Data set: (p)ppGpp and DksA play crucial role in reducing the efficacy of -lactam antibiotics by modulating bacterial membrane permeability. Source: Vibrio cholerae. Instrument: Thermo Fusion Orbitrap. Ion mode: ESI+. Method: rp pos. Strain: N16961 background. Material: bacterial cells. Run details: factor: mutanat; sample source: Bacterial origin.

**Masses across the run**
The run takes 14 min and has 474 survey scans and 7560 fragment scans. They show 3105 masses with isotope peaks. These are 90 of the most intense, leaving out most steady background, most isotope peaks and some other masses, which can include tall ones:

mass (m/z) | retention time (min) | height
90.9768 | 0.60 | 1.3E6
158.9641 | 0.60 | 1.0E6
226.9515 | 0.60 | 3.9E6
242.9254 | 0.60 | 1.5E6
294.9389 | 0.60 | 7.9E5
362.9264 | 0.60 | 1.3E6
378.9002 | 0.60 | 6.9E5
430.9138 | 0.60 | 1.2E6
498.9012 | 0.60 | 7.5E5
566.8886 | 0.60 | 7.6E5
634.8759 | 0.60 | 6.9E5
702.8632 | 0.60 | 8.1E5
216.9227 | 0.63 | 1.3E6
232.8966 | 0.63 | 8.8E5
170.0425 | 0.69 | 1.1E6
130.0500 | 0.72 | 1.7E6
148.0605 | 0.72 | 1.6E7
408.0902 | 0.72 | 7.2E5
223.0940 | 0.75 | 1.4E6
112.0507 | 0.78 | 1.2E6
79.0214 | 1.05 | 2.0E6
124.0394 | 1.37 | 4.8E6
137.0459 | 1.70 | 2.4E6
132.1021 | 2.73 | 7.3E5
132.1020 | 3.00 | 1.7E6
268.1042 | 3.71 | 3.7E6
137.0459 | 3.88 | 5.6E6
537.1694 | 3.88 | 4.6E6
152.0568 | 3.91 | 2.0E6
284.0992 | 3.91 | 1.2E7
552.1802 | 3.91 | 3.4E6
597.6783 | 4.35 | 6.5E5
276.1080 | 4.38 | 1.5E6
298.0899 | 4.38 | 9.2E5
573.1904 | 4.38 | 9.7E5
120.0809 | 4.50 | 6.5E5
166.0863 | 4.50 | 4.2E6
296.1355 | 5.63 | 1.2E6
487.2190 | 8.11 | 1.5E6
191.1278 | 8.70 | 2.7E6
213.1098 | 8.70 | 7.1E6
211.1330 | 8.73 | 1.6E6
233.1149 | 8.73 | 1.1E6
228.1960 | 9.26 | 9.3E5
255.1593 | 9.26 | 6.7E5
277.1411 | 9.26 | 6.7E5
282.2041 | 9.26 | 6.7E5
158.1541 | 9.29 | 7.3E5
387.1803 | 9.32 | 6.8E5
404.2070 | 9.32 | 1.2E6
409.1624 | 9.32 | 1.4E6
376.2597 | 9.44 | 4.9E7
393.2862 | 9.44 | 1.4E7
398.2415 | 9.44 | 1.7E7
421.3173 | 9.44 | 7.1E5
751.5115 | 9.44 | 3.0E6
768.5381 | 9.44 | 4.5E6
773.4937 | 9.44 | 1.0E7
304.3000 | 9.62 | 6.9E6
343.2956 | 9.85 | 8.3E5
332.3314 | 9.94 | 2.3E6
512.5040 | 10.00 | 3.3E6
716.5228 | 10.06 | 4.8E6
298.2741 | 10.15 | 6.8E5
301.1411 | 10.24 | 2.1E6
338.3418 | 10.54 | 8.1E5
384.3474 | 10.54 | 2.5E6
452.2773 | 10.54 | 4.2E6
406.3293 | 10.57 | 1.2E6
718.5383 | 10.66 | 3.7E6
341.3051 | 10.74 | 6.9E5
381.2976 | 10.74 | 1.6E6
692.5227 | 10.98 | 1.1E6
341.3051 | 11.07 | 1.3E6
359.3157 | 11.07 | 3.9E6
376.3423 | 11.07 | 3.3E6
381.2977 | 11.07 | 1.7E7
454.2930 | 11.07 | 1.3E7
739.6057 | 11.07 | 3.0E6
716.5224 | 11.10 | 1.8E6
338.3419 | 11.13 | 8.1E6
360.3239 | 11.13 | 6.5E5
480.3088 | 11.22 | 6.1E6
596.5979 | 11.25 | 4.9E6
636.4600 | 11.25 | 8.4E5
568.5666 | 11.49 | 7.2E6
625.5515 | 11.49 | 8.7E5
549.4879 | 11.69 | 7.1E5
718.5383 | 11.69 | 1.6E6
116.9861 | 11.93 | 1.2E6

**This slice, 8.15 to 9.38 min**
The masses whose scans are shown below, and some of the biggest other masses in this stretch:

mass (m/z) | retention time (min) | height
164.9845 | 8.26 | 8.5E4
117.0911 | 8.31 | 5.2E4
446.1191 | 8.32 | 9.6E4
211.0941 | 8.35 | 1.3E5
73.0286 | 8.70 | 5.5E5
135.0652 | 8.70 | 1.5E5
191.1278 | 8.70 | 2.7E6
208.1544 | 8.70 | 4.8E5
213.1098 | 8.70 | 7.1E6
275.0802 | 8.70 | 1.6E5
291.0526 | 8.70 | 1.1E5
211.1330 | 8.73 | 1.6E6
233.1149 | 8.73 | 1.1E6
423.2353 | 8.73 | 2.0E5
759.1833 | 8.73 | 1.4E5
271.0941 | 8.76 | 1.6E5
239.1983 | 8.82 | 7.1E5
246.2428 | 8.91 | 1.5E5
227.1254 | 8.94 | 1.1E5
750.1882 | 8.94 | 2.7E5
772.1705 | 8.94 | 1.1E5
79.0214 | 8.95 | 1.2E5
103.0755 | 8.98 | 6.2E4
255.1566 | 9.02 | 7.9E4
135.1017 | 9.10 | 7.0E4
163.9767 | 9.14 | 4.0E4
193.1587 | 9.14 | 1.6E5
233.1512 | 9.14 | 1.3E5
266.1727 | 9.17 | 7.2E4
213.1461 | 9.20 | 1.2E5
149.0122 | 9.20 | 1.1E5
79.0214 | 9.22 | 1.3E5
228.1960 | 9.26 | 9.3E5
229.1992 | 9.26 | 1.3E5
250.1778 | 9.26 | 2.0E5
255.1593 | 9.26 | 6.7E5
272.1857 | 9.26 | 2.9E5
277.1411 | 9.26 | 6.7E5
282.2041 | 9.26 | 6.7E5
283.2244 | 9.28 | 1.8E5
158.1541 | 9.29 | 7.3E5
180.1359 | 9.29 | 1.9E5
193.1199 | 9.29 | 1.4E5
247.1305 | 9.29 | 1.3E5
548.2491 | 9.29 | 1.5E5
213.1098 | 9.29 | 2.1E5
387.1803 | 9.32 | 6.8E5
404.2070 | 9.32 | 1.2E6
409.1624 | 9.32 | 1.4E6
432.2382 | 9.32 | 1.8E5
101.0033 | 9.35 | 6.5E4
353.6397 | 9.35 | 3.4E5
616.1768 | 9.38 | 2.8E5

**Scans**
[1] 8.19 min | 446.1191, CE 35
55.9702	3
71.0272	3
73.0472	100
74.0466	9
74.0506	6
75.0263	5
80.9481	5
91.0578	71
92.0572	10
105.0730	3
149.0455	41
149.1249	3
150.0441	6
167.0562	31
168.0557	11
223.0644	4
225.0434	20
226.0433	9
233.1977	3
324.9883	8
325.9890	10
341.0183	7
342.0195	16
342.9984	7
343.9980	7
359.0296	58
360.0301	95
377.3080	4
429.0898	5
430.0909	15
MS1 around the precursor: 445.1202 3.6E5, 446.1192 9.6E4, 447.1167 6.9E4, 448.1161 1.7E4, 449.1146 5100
Reads as siloxane background ion. (p = 0.95)

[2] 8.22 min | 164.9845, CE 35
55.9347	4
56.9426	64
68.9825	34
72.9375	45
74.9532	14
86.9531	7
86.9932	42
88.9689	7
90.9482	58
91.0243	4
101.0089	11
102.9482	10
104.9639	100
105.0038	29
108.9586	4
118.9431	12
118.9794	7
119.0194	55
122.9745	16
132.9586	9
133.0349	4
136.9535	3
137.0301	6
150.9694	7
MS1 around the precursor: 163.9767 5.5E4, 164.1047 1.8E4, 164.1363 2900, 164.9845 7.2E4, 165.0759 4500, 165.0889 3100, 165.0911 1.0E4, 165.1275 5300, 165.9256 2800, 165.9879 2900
Reads as inorganic or metal-containing ion. (p = 0.80)

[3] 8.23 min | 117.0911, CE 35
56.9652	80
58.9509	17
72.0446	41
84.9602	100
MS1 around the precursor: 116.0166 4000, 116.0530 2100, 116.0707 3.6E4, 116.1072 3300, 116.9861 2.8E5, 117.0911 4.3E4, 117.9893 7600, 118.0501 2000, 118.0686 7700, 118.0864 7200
C6H13O2+; most likely C6H12O2 as [M+H]+. No structure assigned. Much of the strong signal is not assigned to this ion. The spectrum may be mixed.

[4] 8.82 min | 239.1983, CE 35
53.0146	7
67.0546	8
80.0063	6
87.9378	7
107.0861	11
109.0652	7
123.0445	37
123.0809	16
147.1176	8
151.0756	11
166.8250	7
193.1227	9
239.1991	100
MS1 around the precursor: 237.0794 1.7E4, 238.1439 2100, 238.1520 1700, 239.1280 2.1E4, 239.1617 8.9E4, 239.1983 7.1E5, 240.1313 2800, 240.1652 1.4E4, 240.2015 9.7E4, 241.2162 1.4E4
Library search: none. Ranked ion formulas (unconfirmed): C13H28NaO2+, score 0.09.

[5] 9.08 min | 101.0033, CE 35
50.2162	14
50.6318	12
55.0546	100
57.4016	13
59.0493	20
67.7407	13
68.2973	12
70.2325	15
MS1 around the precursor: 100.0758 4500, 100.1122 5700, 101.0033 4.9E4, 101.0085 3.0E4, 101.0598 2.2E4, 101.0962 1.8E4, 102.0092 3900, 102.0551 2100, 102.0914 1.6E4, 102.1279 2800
Composition C2H6NaOS+; not identified further. Another ion of the same compound would help confirm this. Much of the strong signal is not assigned to this ion. The spectrum may be mixed.

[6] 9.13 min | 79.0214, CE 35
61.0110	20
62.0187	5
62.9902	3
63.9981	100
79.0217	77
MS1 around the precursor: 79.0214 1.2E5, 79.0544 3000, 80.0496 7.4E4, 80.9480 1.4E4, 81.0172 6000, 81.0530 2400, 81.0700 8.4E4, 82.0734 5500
Dimethyl sulfoxide, C[S+](C)[O-]; C2H6OS, [M+H]+. No standard was run. (p = 0.90).
Chance of each structure for C2H6OS [M+H]+:
  Dimethyl sulfoxide, C[S+](C)[O-] (90%)
  none of these (10%)
Annotated peaks:
  61.0110 C2H5S+ (H2O lost)
  79.0217 C2H7OS+ (precursor)

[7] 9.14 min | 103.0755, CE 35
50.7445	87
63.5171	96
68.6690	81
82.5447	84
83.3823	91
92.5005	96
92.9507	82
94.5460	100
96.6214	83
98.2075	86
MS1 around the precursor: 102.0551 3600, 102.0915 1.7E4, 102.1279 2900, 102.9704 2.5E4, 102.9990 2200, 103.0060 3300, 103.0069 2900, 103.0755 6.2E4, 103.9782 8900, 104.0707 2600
Ion formula probably C5H11O2+. This scan alone may not settle the call. Much of the strong signal is not assigned to this ion.

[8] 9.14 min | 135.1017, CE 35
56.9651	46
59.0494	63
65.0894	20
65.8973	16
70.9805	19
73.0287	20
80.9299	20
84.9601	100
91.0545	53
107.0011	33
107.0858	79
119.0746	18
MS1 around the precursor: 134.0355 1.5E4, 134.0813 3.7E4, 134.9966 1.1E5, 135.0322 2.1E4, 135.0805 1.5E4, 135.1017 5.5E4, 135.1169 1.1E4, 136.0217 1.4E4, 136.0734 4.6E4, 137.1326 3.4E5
Ion formula probably C6H15O3+. Much of the strong signal is not assigned to this ion. The spectrum may be mixed.

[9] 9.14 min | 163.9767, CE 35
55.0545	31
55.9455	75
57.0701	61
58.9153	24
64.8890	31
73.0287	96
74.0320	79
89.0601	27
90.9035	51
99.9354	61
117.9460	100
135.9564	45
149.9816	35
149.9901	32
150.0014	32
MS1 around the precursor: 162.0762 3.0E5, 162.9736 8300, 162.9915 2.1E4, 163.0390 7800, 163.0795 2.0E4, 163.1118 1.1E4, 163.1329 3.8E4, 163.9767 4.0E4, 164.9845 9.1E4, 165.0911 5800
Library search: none. No formula scored well.

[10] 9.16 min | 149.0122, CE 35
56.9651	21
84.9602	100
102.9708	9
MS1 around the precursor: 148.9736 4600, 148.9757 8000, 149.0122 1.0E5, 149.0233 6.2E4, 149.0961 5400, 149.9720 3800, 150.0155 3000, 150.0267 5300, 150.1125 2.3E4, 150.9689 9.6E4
Likely calcium adduct ion: CaC3H9O4+. (p = 0.96)

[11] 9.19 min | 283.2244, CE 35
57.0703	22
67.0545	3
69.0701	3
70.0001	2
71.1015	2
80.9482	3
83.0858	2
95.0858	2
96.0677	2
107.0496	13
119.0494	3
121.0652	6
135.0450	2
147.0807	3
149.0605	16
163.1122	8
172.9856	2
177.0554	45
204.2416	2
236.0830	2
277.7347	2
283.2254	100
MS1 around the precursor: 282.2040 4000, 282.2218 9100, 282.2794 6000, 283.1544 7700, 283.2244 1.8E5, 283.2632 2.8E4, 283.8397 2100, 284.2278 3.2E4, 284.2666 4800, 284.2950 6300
Composition C15H32NaO3+; not identified further. Another ion of the same compound would help confirm this.

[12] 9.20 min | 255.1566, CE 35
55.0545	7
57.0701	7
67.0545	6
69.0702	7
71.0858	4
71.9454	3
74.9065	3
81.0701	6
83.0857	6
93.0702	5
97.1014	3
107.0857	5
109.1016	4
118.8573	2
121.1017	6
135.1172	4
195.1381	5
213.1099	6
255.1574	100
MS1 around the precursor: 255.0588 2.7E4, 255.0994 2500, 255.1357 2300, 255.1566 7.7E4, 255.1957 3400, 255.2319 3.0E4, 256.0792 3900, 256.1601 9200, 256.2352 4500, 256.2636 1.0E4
C12H24NaO4+; most likely C12H24O4 as [M+Na]+. No structure assigned. This scan alone may not settle the call. (p = 0.70).
Annotated peaks:
  55.0545 C4H7+
  57.0701 C4H9+ (C8H15NaO4 lost)
  67.0545 C5H7+
  69.0702 C5H9+ (C7H15NaO4 lost)
  71.0858 C5H11+ (C7H13NaO4 lost)
  81.0701 C6H9+
  83.0857 C6H11+ (C6H13NaO4 lost)
  93.0702 C7H9+
  97.1014 C7H13+ (C5H11NaO4 lost)
  107.0857 C8H11+
  109.1016 C8H13+
  121.1017 C9H13+
  135.1172 C10H15+
  195.1381 C12H19O2+
  213.1099 C9H18NaO4+ (C3H6 lost)
  255.1574 C12H24NaO4+ (precursor)

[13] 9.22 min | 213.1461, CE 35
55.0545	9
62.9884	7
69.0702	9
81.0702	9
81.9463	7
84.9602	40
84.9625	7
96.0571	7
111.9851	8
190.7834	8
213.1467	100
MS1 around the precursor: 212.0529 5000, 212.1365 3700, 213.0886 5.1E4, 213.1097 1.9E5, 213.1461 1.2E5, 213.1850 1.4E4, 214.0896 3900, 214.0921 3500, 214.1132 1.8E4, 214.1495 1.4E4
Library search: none. No formula scored well. The spectrum may be mixed.

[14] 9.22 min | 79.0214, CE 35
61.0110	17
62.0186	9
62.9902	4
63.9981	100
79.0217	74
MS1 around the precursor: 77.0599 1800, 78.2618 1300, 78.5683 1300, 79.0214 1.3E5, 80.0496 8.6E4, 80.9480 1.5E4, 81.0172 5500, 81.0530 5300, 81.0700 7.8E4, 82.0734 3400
Dimethyl sulfoxide, C[S+](C)[O-]; C2H6OS, [M+H]+. No standard was run. (p = 0.90).
Chance of each structure for C2H6OS [M+H]+:
  Dimethyl sulfoxide, C[S+](C)[O-] (90%)
  none of these (10%)
Annotated peaks:
  61.0110 C2H5S+ (H2O lost)
  62.9902 CH3OS+ (CH4 lost)
  79.0217 C2H7OS+ (precursor)

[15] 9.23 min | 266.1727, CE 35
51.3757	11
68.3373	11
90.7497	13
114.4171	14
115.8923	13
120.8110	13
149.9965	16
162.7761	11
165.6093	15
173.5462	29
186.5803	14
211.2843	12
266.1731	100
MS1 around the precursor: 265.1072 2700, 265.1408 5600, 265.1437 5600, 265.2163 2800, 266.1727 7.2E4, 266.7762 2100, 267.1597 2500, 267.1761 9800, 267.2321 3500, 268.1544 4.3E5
Composition C13H25NNaO3+; not identified further. Another ion of the same compound would help confirm this. Much of the strong signal is not assigned to this ion.

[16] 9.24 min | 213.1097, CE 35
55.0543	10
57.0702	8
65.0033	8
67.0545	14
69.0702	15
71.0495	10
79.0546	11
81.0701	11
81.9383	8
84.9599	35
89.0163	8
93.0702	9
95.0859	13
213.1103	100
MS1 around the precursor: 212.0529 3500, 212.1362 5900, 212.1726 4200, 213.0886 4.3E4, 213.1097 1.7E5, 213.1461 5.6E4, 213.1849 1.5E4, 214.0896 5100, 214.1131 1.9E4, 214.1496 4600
Ion formula probably C9H18NaO4+. (p = 0.50).
Annotated peaks:
  55.0543 C4H7+ (C5H11NaO4 lost)
  57.0702 C4H9+ (C5H9NaO4 lost)
  65.0033 C4HO+
  67.0545 C5H7+
  69.0702 C5H9+ (C4H9NaO4 lost)
  71.0495 C4H7O+ (C5H11NaO3 lost)
  79.0546 C6H7+
  81.0701 C6H9+
  93.0702 C7H9+
  95.0859 C7H11+
  213.1103 C9H18NaO4+ (precursor)

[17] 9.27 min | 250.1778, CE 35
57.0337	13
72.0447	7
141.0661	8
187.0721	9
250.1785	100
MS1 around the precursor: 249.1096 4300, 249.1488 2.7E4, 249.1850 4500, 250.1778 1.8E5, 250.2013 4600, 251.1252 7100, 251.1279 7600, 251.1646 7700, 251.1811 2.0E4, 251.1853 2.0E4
C13H25NNaO2+; most likely C13H25NO2 as [M+Na]+. No structure assigned. Another ion of the same compound would help confirm this. (p = 0.80).
Annotated peaks:
  57.0337 C3H5O+ (C10H20NNaO lost)
  72.0447 C3H6NO+ (C10H19NaO lost)
  250.1785 C13H25NNaO2+ (precursor)

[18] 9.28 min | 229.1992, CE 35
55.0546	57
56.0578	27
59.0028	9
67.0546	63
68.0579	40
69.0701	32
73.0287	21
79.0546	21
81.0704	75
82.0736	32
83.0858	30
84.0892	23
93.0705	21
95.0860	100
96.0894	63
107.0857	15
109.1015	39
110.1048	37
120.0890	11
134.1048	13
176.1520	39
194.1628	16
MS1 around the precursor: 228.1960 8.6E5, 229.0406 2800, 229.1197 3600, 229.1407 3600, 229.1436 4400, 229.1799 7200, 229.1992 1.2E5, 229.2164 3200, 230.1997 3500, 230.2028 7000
Composition C13H26NO2+; not identified further. The selected precursor is its M+1 isotope peak. (p = 0.98)

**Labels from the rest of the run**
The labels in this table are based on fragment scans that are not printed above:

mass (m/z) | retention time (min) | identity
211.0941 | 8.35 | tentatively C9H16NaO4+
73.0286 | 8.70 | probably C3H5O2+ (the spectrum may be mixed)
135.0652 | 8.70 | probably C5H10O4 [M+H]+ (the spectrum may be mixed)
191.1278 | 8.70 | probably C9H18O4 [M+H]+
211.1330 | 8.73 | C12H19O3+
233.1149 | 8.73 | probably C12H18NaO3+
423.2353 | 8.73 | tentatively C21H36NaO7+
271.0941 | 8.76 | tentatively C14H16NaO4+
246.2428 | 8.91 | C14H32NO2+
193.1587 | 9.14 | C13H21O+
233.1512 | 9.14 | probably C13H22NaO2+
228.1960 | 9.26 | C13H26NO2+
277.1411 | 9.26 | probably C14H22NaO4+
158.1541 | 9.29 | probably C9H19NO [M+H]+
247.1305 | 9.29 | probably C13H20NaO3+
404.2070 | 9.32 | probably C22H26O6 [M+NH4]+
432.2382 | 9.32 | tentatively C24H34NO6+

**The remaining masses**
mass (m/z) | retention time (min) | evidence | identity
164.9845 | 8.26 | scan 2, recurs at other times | probably an inorganic or metal-containing ion (perhaps background, or a peak's tail)
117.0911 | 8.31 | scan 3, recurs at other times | probably C6H12O2 [M+H]+ (the spectrum may be mixed) (perhaps background, or a peak's tail)
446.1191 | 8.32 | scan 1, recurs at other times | probably a siloxane background ion (perhaps background, or a peak's tail)
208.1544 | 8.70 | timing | probably [M+NH4]+ of the molecule that gives 191.1278 (C9H18O4)
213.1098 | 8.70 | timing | probably [M+Na]+ of the molecule that gives 191.1278 (C9H18O4)
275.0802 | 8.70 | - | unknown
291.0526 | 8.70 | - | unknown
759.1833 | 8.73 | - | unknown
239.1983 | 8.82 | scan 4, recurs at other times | unknown (perhaps background, or a peak's tail)
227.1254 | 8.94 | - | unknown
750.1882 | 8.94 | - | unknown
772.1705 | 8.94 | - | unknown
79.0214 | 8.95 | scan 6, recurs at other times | Dimethyl sulfoxide, C2H6OS [M+H]+, usually a lab contaminant (perhaps background, or a peak's tail)
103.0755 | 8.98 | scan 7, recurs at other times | tentatively C5H11O2+ (the spectrum may be mixed) (perhaps background, or a peak's tail)
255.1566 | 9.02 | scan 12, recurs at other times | probably C12H24O4 [M+Na]+ (perhaps background, or a peak's tail)
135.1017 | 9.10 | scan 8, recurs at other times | tentatively C6H15O3+ (the spectrum may be mixed) (perhaps background, or a peak's tail)
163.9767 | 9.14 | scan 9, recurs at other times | unknown (perhaps background, or a peak's tail)
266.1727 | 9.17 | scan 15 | probably C13H25NNaO3+ (the spectrum may be mixed)
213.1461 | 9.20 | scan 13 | unknown
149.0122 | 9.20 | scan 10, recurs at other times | probably a calcium adduct ion (perhaps background, or a peak's tail)
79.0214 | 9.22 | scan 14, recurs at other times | Dimethyl sulfoxide, C2H6OS [M+H]+, usually a lab contaminant (perhaps background, or a peak's tail)
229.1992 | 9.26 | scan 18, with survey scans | probably an isotope peak of 228.1960
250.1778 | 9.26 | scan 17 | probably C13H25NO2 [M+Na]+
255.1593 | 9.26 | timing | probably [M+H]+ of the molecule that gives 277.1411 (C14H22O4)
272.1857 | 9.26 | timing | probably [M+NH4]+ of the molecule that gives 277.1411 (C14H22O4)
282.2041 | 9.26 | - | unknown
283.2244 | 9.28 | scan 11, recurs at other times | probably C15H32NaO3+ (perhaps background, or a peak's tail)
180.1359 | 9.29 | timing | probably [M+Na]+ of the molecule that gives 158.1541 (C9H19NO)
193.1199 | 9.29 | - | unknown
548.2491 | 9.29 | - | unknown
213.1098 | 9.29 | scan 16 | tentatively C9H18NaO4+
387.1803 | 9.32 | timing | probably [M+H]+ of the molecule that gives 404.2070 (C22H26O6)
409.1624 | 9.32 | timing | probably [M+Na]+ of the molecule that gives 404.2070 (C22H26O6)
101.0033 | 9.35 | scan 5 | probably C2H6NaOS+ (the spectrum may be mixed)
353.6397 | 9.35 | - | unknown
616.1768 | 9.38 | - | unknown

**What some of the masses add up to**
- At 8.70 min, 3 masses probably come from one molecule, C9H18O4: 191.1278 [M+H]+, 213.1098 [M+Na]+ and 208.1544 [M+NH4]+.
- At 9.26 min, 3 masses probably come from one molecule, C14H22O4: 277.1411 [M+Na]+, 255.1593 [M+H]+ and 272.1857 [M+NH4]+.
- At 9.29 min, 2 masses probably come from one molecule, C9H19NO: 158.1541 [M+H]+ and 180.1359 [M+Na]+.
- At 9.32 min, 3 masses probably come from one molecule, C22H26O6: 404.2070 [M+NH4]+, 387.1803 [M+H]+ and 409.1624 [M+Na]+.